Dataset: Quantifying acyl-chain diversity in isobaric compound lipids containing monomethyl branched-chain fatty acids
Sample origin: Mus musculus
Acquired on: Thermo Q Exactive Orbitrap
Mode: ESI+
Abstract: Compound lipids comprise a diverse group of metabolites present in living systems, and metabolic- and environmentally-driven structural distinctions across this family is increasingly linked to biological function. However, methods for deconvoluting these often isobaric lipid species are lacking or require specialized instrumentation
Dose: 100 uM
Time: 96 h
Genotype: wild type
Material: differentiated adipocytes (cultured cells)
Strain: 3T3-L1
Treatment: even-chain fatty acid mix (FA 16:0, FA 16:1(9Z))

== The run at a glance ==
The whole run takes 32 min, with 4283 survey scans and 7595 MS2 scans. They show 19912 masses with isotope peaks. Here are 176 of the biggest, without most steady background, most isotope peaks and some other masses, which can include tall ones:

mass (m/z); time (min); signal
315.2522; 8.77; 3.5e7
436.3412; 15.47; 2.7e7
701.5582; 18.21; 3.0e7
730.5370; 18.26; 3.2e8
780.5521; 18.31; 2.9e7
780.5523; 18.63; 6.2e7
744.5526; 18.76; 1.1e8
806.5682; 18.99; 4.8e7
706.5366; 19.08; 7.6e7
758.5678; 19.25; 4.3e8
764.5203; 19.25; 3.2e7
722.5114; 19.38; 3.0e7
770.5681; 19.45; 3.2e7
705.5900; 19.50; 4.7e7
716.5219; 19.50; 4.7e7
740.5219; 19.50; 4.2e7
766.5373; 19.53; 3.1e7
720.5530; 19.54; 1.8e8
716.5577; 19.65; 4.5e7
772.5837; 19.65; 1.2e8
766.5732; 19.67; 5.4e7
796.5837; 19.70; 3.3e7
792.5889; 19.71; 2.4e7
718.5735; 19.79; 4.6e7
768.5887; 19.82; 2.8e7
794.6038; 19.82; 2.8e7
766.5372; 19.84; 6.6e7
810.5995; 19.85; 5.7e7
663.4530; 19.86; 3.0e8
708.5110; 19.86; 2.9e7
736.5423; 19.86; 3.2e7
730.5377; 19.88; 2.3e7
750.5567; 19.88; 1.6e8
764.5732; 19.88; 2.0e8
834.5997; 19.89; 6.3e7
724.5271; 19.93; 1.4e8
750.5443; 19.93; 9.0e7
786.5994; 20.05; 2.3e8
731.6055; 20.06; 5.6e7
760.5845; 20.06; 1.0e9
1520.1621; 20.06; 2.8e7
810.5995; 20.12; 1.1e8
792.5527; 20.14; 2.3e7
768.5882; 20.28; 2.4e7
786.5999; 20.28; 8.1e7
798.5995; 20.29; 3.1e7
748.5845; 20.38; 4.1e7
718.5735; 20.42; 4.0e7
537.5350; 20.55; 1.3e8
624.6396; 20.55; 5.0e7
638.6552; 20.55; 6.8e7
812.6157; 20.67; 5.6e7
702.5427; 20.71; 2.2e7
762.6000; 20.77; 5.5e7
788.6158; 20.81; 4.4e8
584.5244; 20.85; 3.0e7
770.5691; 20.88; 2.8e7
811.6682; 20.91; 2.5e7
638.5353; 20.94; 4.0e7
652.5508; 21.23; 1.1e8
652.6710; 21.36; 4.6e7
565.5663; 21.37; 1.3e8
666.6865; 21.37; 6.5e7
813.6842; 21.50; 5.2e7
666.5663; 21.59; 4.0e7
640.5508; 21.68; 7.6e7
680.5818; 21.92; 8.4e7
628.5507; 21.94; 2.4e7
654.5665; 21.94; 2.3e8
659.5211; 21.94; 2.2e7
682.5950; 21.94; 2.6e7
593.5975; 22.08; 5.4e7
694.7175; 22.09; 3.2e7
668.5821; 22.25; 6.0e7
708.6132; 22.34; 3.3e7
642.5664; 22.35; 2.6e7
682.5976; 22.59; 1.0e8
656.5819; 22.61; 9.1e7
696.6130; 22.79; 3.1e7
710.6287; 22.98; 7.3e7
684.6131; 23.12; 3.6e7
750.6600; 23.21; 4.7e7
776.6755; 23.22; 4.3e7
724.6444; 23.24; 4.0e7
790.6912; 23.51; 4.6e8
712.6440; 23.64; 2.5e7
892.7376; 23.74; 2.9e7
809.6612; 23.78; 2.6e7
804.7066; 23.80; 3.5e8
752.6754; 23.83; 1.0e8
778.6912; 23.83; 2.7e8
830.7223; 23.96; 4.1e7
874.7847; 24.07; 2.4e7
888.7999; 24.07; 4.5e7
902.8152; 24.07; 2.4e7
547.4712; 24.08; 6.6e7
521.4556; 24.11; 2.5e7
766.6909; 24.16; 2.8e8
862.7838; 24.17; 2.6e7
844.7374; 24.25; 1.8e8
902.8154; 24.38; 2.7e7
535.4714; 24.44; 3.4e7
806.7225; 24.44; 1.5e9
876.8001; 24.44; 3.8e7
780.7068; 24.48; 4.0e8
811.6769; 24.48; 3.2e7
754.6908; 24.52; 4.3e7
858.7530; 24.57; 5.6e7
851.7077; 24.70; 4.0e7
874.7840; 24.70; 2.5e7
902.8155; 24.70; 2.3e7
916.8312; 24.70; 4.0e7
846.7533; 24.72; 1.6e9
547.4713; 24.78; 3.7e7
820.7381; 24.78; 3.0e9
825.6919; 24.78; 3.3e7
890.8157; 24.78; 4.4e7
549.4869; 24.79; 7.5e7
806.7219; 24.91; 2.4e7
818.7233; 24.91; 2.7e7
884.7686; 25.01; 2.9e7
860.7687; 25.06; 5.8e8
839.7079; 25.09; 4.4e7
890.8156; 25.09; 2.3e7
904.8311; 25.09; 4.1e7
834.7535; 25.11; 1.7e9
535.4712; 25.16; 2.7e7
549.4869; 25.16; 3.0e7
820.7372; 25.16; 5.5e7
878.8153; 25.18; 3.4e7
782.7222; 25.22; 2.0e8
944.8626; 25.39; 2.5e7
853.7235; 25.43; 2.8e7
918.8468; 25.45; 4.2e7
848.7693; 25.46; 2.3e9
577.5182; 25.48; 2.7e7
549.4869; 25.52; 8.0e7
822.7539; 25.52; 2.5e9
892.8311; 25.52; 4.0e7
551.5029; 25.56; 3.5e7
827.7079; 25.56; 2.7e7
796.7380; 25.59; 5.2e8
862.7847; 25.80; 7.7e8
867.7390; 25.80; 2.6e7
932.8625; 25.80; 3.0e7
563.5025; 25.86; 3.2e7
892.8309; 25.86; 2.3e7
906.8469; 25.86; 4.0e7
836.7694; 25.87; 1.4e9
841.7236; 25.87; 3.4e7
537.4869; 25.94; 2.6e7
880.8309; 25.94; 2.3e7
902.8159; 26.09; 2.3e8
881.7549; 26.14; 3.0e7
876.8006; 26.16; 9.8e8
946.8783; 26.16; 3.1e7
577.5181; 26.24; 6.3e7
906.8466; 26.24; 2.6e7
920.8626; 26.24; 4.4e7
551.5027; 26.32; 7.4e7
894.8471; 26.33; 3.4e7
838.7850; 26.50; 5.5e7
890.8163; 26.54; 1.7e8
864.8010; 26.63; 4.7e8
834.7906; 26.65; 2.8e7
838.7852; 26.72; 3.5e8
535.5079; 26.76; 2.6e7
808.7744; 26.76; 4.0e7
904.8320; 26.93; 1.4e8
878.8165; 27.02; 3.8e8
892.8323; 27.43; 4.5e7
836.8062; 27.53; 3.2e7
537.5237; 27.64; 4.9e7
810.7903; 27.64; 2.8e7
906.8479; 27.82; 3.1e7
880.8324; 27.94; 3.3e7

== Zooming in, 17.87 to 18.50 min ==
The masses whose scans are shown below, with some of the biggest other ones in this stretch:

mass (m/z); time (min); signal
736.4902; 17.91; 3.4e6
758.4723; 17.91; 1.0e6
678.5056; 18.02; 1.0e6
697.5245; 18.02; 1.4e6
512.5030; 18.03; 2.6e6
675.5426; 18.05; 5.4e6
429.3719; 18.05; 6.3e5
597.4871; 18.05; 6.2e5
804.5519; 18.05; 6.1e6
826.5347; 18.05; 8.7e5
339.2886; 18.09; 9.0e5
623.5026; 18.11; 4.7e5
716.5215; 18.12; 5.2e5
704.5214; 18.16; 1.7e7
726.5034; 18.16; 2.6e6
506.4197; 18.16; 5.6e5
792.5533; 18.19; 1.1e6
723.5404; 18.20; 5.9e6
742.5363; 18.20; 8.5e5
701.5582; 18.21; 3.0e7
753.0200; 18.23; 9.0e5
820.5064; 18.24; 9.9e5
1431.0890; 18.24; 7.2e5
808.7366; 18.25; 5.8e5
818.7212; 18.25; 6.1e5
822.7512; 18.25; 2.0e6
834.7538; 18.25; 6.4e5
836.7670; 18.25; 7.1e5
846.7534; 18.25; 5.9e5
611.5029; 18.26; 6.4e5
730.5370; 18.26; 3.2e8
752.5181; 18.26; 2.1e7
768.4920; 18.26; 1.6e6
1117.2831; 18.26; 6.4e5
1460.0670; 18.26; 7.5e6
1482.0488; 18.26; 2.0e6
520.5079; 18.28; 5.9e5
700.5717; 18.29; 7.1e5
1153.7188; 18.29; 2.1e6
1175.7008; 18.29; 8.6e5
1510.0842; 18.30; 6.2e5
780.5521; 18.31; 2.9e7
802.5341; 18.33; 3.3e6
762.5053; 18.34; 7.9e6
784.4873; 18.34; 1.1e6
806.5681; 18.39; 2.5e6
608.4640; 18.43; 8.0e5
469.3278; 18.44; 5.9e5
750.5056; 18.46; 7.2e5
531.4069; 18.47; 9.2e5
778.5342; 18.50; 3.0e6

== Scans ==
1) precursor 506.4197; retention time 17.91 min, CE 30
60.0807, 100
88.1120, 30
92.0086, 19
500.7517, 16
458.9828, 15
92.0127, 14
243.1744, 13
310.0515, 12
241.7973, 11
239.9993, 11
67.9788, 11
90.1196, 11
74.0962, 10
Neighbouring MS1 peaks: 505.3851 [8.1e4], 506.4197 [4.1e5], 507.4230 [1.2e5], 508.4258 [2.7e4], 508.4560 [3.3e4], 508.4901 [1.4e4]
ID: Tentative composition C31H56NO4+.
Peaks:
243.1744 = C17H23O+
88.1120 = C5H14N+
74.0962 = C4H12N+
60.0807 = C3H10N+

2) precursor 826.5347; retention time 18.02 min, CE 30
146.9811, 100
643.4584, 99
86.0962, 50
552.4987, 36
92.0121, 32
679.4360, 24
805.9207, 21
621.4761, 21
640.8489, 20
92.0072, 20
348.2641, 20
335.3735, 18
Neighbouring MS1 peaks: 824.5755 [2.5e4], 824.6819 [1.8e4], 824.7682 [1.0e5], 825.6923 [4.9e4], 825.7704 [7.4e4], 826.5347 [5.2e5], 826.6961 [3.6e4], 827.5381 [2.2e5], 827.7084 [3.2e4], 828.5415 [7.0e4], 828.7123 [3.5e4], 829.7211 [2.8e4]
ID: Likely formula C46H78NO8P ([M+Na]+, ion C46H78NNaO8P+). Likely class: Glycerophospholipids.
Peaks:
146.9811 = C2H5NaO4P+
86.0962 = C5H12N+

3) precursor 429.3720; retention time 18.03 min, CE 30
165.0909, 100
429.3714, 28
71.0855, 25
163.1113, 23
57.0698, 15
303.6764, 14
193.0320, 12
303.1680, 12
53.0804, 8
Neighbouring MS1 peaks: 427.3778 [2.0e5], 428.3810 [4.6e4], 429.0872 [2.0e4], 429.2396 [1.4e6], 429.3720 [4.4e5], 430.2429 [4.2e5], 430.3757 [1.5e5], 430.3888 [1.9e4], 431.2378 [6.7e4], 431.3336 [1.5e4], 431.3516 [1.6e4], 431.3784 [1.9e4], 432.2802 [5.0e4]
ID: Tentative composition C29H49O2+. Likely class: Prenol lipids. The spectrum may be mixed.
Peaks:
429.3714 = C29H49O2+ precursor
165.0909 = C10H13O2+
163.1113 = C11H15O+
71.0855 = C5H11+
57.0698 = C4H9+
Ranked candidates:
Cc1c(C)c2c(c(C)c1O)CCC(C)(C=CCC(C)CCCC(C)CCCC(C)C)O2 as [M+H]+ 0.20
13-hydroxy-alpha-tocopherol, Cc1c(C)c2c(c(C)c1O)CCC(C)(CCCC(C)CCCC(C)CCCC(C)CO)O2 as [M+H-H2O]+ 0.04
Cc1c(C)c2c(c(C)c1O)CCC(C)(CCCC(C)CCCC(C)CCCC(C)(C)O)O2 as [M+H-H2O]+ 0.03
Cc1c(C)c2c(c(C)c1O)CCC(C)(CCCC(C)CCCC(C)CCC1CC1C)O2 as [M+H]+ 0.03
other 0.70

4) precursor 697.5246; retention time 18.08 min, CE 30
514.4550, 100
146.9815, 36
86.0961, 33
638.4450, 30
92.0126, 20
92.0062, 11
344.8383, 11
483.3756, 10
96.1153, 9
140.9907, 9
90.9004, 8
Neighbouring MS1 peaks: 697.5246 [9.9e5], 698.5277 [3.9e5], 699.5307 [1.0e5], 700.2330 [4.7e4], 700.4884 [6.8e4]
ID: Composition C37H75N2NaO6P+; not identified further. This scan alone may not settle the call.

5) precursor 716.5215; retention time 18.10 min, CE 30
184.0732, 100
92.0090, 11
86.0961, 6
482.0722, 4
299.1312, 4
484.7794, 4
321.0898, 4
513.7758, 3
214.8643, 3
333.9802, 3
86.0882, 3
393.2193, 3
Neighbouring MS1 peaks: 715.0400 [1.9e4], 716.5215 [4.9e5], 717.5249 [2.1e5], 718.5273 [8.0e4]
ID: Tentative composition C39H75NO8P+. This scan alone may not settle the call.
Peaks:
184.0732 = C5H15NO4P+
86.0961 = C5H12N+

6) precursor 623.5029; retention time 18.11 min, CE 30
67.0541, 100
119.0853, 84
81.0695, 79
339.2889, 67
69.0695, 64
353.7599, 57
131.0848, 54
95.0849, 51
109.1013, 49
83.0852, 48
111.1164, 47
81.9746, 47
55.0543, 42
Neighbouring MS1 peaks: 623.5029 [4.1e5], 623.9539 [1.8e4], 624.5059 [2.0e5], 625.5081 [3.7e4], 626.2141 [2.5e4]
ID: Tentative composition C41H67O4+.
Peaks:
339.2889 = C21H39O3+
131.0848 = C10H11+
119.0853 = C9H11+
111.1164 = C8H15+
109.1013 = C8H13+
95.0849 = C7H11+
83.0852 = C6H11+
81.0695 = C6H9+
69.0695 = C5H9+
67.0541 = C5H7+
55.0543 = C4H7+

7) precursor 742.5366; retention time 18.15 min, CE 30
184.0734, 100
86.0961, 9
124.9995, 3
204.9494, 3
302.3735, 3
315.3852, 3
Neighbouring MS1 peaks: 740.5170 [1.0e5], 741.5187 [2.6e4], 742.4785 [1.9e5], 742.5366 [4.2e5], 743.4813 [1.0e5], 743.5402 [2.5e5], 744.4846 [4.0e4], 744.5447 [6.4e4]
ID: Composition C41H77NO8P+; not identified further.
Peaks:
184.0734 = C5H15NO4P+
86.0961 = C5H12N+

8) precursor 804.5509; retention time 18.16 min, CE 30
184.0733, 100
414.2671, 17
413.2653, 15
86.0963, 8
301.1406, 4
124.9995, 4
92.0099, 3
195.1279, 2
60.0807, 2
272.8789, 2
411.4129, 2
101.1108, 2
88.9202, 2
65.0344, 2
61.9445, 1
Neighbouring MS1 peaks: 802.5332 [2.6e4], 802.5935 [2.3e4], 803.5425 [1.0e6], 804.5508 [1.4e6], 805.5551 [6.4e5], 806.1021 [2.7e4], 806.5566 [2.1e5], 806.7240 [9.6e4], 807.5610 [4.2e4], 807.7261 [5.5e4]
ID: Comes out with scan 2, and together they fit one molecule, C46H78NO8P, as [M+Na]+ there and [M+H]+ here. Lipid: PC 38:7 (C46H78NO8P, [M+H]+). Sum composition; the individual chains are not resolved.
Peaks:
413.2653 = C19H42O7P+
301.1406 = C11H26O7P+
184.0733 = C5H15NO4P+
86.0963 = C5H12N+

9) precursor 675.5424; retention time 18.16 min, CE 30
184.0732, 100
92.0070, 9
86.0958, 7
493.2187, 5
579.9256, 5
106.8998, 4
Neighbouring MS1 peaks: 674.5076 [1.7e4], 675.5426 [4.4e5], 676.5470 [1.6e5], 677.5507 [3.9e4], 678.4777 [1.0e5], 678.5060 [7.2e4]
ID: [M+H]+ of SM 32:1;O2, C37H75N2O6P (rule-based lipid annotation).
Peaks:
184.0732 = C5H15NO4P+
86.0958 = C5H12N+

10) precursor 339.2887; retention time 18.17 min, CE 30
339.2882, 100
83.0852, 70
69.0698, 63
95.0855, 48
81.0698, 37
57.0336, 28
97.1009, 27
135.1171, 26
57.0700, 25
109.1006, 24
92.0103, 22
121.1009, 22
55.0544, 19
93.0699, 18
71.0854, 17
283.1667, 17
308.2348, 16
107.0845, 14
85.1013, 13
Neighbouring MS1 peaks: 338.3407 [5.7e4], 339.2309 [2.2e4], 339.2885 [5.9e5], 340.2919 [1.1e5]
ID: Composition C21H39O3+; not identified further. May be an in-source fragment.
Peaks:
339.2882 = C21H39O3+ precursor
135.1171 = C10H15+
121.1009 = C9H13+
109.1006 = C8H13+
107.0845 = C8H11+
97.1009 = C7H13+
95.0855 = C7H11+
93.0699 = C7H9+
85.1013 = C6H13+
83.0852 = C6H11+
81.0698 = C6H9+
71.0854 = C5H11+
69.0698 = C5H9+
57.0700 = C4H9+
57.0336 = C3H5O+
55.0544 = C4H7+

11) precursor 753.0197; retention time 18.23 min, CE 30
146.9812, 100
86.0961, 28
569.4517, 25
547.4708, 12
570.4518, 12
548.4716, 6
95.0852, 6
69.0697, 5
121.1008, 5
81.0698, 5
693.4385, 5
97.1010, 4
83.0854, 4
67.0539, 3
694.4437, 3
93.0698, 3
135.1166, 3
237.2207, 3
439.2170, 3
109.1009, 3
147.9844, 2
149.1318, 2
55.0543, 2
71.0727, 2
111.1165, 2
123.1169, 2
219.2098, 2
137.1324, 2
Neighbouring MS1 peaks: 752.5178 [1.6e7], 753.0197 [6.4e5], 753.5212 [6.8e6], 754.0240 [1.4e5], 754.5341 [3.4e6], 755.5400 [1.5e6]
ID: Fragments with one fitting formula: 121.1008 C9H13+, 95.0852 C7H11+, 86.0961 C5H12N+, 81.0698 C6H9+, 69.0697 C5H9+. No confident formula. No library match. The spectrum may be mixed.

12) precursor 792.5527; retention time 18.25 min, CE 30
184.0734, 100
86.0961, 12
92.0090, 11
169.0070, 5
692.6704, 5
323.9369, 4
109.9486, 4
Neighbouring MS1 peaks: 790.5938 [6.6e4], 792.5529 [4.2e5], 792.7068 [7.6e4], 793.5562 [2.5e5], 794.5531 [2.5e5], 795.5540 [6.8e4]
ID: Tentative composition C45H79NO8P+. Likely class: Glycerophospholipids.
Peaks:
184.0734 = C5H15NO4P+
86.0961 = C5H12N+

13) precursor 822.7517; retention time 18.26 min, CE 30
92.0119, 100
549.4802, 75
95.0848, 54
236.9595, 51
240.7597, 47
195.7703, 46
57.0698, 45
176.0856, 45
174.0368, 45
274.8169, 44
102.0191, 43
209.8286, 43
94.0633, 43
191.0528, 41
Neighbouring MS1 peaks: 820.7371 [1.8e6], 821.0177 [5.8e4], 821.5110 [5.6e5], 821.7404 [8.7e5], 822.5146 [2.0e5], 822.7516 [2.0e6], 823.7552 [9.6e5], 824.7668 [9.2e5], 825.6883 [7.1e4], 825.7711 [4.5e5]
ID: Composition C51H100NO6+; not identified further. This scan alone may not settle the call. Some main peaks are unassigned, so the spectrum may be mixed.

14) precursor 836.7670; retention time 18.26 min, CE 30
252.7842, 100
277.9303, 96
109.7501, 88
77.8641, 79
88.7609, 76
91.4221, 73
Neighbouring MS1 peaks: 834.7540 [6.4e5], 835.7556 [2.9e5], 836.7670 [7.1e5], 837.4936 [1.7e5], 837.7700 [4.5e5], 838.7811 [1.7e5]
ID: Tentative composition C52H102NO6+. This scan alone may not settle the call. Some main peaks are unassigned, so the spectrum may be mixed.

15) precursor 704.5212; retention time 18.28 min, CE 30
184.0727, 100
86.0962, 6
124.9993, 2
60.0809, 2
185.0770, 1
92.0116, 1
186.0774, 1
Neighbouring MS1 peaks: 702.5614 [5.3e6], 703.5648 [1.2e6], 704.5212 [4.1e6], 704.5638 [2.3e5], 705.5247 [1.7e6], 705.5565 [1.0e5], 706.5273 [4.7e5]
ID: phosphatidylcholine; PC 30:1; C38H74NO8P; [M+H]+.
Peaks:
184.0727 = C5H15NO4P+
86.0962 = C5H12N+

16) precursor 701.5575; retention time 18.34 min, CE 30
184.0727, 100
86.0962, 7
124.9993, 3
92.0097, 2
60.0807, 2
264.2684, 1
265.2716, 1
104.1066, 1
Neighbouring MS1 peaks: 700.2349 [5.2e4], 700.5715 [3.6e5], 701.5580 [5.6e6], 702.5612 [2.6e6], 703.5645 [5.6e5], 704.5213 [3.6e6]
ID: Level 3: SM 34:2;O2 | C39H77N2O6P | [M+H]+.
Peaks:
184.0727 = C5H15NO4P+
86.0962 = C5H12N+

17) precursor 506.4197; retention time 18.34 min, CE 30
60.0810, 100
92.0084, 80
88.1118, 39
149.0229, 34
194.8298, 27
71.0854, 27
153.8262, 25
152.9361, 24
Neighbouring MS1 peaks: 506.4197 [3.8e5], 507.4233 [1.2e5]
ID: Composition C31H56NO4+; not identified further. This scan alone may not settle the call.
Peaks:
149.0229 = C8H5O3+
71.0854 = C5H11+

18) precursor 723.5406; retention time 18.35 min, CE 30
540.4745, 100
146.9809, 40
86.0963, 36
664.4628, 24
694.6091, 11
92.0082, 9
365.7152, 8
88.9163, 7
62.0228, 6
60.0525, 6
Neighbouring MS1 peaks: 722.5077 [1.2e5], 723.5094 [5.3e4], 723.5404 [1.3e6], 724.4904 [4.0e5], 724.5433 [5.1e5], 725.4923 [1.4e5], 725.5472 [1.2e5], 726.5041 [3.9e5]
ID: Elutes with scan 16, and together they fit one molecule, C39H77N2O6P, as [M+H]+ there and [M+Na]+ here. Lipid SM 34:2;O2 (C39H77N2O6P, [M+Na]+); chains and positions are not fixed.
Peaks:
146.9809 = C2H5NaO4P+
86.0963 = C5H12N+
62.0228 = CH4NO2+

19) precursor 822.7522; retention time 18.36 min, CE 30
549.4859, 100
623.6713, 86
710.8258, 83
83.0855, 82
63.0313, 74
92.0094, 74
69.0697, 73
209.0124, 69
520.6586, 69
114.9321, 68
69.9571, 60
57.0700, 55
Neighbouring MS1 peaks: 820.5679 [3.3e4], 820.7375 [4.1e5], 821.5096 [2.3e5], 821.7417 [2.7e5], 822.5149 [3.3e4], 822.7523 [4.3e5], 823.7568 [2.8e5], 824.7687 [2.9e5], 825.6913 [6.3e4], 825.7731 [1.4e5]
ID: Tentative composition C51H100NO6+. Likely class: Glycerolipids.
Peaks:
549.4859 = C35H65O4+
83.0855 = C6H11+
69.0697 = C5H9+
57.0700 = C4H9+

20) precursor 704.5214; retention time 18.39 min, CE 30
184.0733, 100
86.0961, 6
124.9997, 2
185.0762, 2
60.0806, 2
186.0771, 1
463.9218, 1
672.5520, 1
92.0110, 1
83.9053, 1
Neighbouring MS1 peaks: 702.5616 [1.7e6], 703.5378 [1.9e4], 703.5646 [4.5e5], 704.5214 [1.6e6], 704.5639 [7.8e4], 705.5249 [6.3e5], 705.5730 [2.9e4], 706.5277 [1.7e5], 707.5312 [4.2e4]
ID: Level 3: PC 30:1 | C38H74NO8P | [M+H]+. Only the total of carbons and double bonds is known.
Peaks:
184.0733 = C5H15NO4P+
86.0961 = C5H12N+

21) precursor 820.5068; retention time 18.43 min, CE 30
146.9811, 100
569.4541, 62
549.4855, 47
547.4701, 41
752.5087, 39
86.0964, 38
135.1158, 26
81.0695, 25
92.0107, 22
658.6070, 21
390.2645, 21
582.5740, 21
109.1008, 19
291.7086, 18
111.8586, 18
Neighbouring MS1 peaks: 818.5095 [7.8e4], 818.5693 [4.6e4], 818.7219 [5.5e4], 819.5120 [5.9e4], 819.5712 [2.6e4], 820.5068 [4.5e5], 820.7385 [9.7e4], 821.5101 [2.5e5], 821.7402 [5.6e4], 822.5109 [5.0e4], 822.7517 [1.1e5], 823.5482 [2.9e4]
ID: Fragments with one fitting formula: 109.1008 C8H13+, 86.0964 C5H12N+, 81.0695 C6H9+. No confident formula. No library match.

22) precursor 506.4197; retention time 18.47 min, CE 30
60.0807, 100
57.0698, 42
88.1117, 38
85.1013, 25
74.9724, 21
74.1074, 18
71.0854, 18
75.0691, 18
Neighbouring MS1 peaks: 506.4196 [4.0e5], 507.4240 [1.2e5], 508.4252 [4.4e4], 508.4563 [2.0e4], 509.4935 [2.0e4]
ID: Composition C31H56NO4+; not identified further.
Peaks:
85.1013 = C6H13+
71.0854 = C5H11+
57.0698 = C4H9+

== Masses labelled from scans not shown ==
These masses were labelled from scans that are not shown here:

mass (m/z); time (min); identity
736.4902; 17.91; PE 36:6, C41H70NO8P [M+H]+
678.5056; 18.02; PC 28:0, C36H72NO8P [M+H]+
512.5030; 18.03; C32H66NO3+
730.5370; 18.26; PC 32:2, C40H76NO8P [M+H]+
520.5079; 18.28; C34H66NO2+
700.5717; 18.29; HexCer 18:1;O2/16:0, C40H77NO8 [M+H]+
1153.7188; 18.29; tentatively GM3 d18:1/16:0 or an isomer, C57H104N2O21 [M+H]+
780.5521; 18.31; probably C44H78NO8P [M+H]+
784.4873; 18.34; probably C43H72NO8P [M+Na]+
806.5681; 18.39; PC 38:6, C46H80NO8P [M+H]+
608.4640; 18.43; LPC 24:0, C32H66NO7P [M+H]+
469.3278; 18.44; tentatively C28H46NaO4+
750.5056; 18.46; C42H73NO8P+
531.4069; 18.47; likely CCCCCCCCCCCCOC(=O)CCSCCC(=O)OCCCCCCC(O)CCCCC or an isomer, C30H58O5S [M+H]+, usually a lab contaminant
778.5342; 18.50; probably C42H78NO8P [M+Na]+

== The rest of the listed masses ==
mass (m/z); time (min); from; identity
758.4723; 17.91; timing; probably [M+Na]+ of the molecule that gives 736.4902 (PE 36:6)
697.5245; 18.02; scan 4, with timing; probably [M+Na]+ of the molecule that gives 675.5426 (SM 32:1;O2)
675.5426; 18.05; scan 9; SM 32:1;O2, C37H75N2O6P [M+H]+
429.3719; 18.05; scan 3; tentatively C29H49O2+ (the spectrum may be mixed)
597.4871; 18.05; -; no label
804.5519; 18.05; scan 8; PC 38:7, C46H78NO8P [M+H]+
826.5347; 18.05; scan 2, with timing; probably [M+Na]+ of the molecule that gives 804.5519 (PC 38:7)
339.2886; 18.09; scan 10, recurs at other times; C21H39O3+ (perhaps background, or a peak's tail)
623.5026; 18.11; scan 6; tentatively C41H67O4+
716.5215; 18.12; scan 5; tentatively C39H75NO8P+
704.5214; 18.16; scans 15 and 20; PC 30:1, C38H74NO8P [M+H]+
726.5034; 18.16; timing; probably [M+Na]+ of the molecule that gives 704.5214 (PC 30:1)
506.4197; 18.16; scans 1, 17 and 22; tentatively C31H56NO4+
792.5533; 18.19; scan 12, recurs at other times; tentatively C45H79NO8P+ (perhaps background, or a peak's tail)
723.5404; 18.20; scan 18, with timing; probably [M+Na]+ of the molecule that gives 701.5582 (SM 34:2;O2)
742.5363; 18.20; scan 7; C41H77NO8P+
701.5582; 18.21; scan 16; SM 34:2;O2, C39H77N2O6P [M+H]+
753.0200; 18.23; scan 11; no label
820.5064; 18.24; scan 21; no label
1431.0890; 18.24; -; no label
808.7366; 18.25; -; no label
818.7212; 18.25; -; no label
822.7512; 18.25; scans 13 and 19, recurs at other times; probably C51H100NO6+ (the spectrum may be mixed) (perhaps background, or a peak's tail)
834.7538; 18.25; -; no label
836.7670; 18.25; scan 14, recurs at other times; tentatively C52H102NO6+ (the spectrum may be mixed) (perhaps background, or a peak's tail)
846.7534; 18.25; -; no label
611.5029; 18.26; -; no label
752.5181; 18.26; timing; probably [M+Na]+ of the molecule that gives 730.5370 (PC 32:2)
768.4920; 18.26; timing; probably [M+K]+ of the molecule that gives 730.5370 (PC 32:2)
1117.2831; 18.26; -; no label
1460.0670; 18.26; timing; probably [2M+H]+ of the molecule that gives 730.5370 (PC 32:2)
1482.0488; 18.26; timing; probably [2M+Na]+ of the molecule that gives 730.5370 (PC 32:2)
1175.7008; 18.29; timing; probably [M+Na]+ of the molecule that gives 1153.7188 (tentatively GM3 d18:1/16:0 or an isomer)
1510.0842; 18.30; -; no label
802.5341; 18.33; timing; probably [M+Na]+ of the molecule that gives 780.5521 (C44H78NO8P)
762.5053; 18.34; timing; probably [M+H]+ of the molecule that gives 784.4873 (C43H72NO8P)

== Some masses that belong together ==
- At 17.91 min, 2 masses probably come from one molecule, PE 36:6 (C41H70NO8P): 736.4902 [M+H]+ and 758.4723 [M+Na]+.
- At 18.05 min, 2 masses probably come from one molecule, SM 32:1;O2 (C37H75N2O6P): 675.5426 [M+H]+ and 697.5245 [M+Na]+.
- At 18.05 min, 2 masses probably come from one molecule, PC 38:7 (C46H78NO8P): 804.5519 [M+H]+ and 826.5347 [M+Na]+.
- At 18.16 min, 2 masses probably come from one molecule, PC 30:1 (C38H74NO8P): 704.5214 [M+H]+ and 726.5034 [M+Na]+.
- At 18.21 min, 2 masses probably come from one molecule, SM 34:2;O2 (C39H77N2O6P): 701.5582 [M+H]+ and 723.5404 [M+Na]+.
- At 18.26 min, 5 masses probably come from one molecule, PC 32:2 (C40H76NO8P): 730.5370 [M+H]+, 752.5181 [M+Na]+, 768.4920 [M+K]+, 1460.0670 [2M+H]+ and 1482.0488 [2M+Na]+.
- At 18.29 min, 2 masses probably come from one molecule, tentatively GM3 d18:1/16:0 or an isomer (C57H104N2O21): 1153.7188 [M+H]+ and 1175.7008 [M+Na]+.
- At 18.31 min, 2 masses probably come from one molecule, C44H78NO8P: 780.5521 [M+H]+ and 802.5341 [M+Na]+.
- At 18.34 min, 2 masses probably come from one molecule, C43H72NO8P: 784.4873 [M+Na]+ and 762.5053 [M+H]+.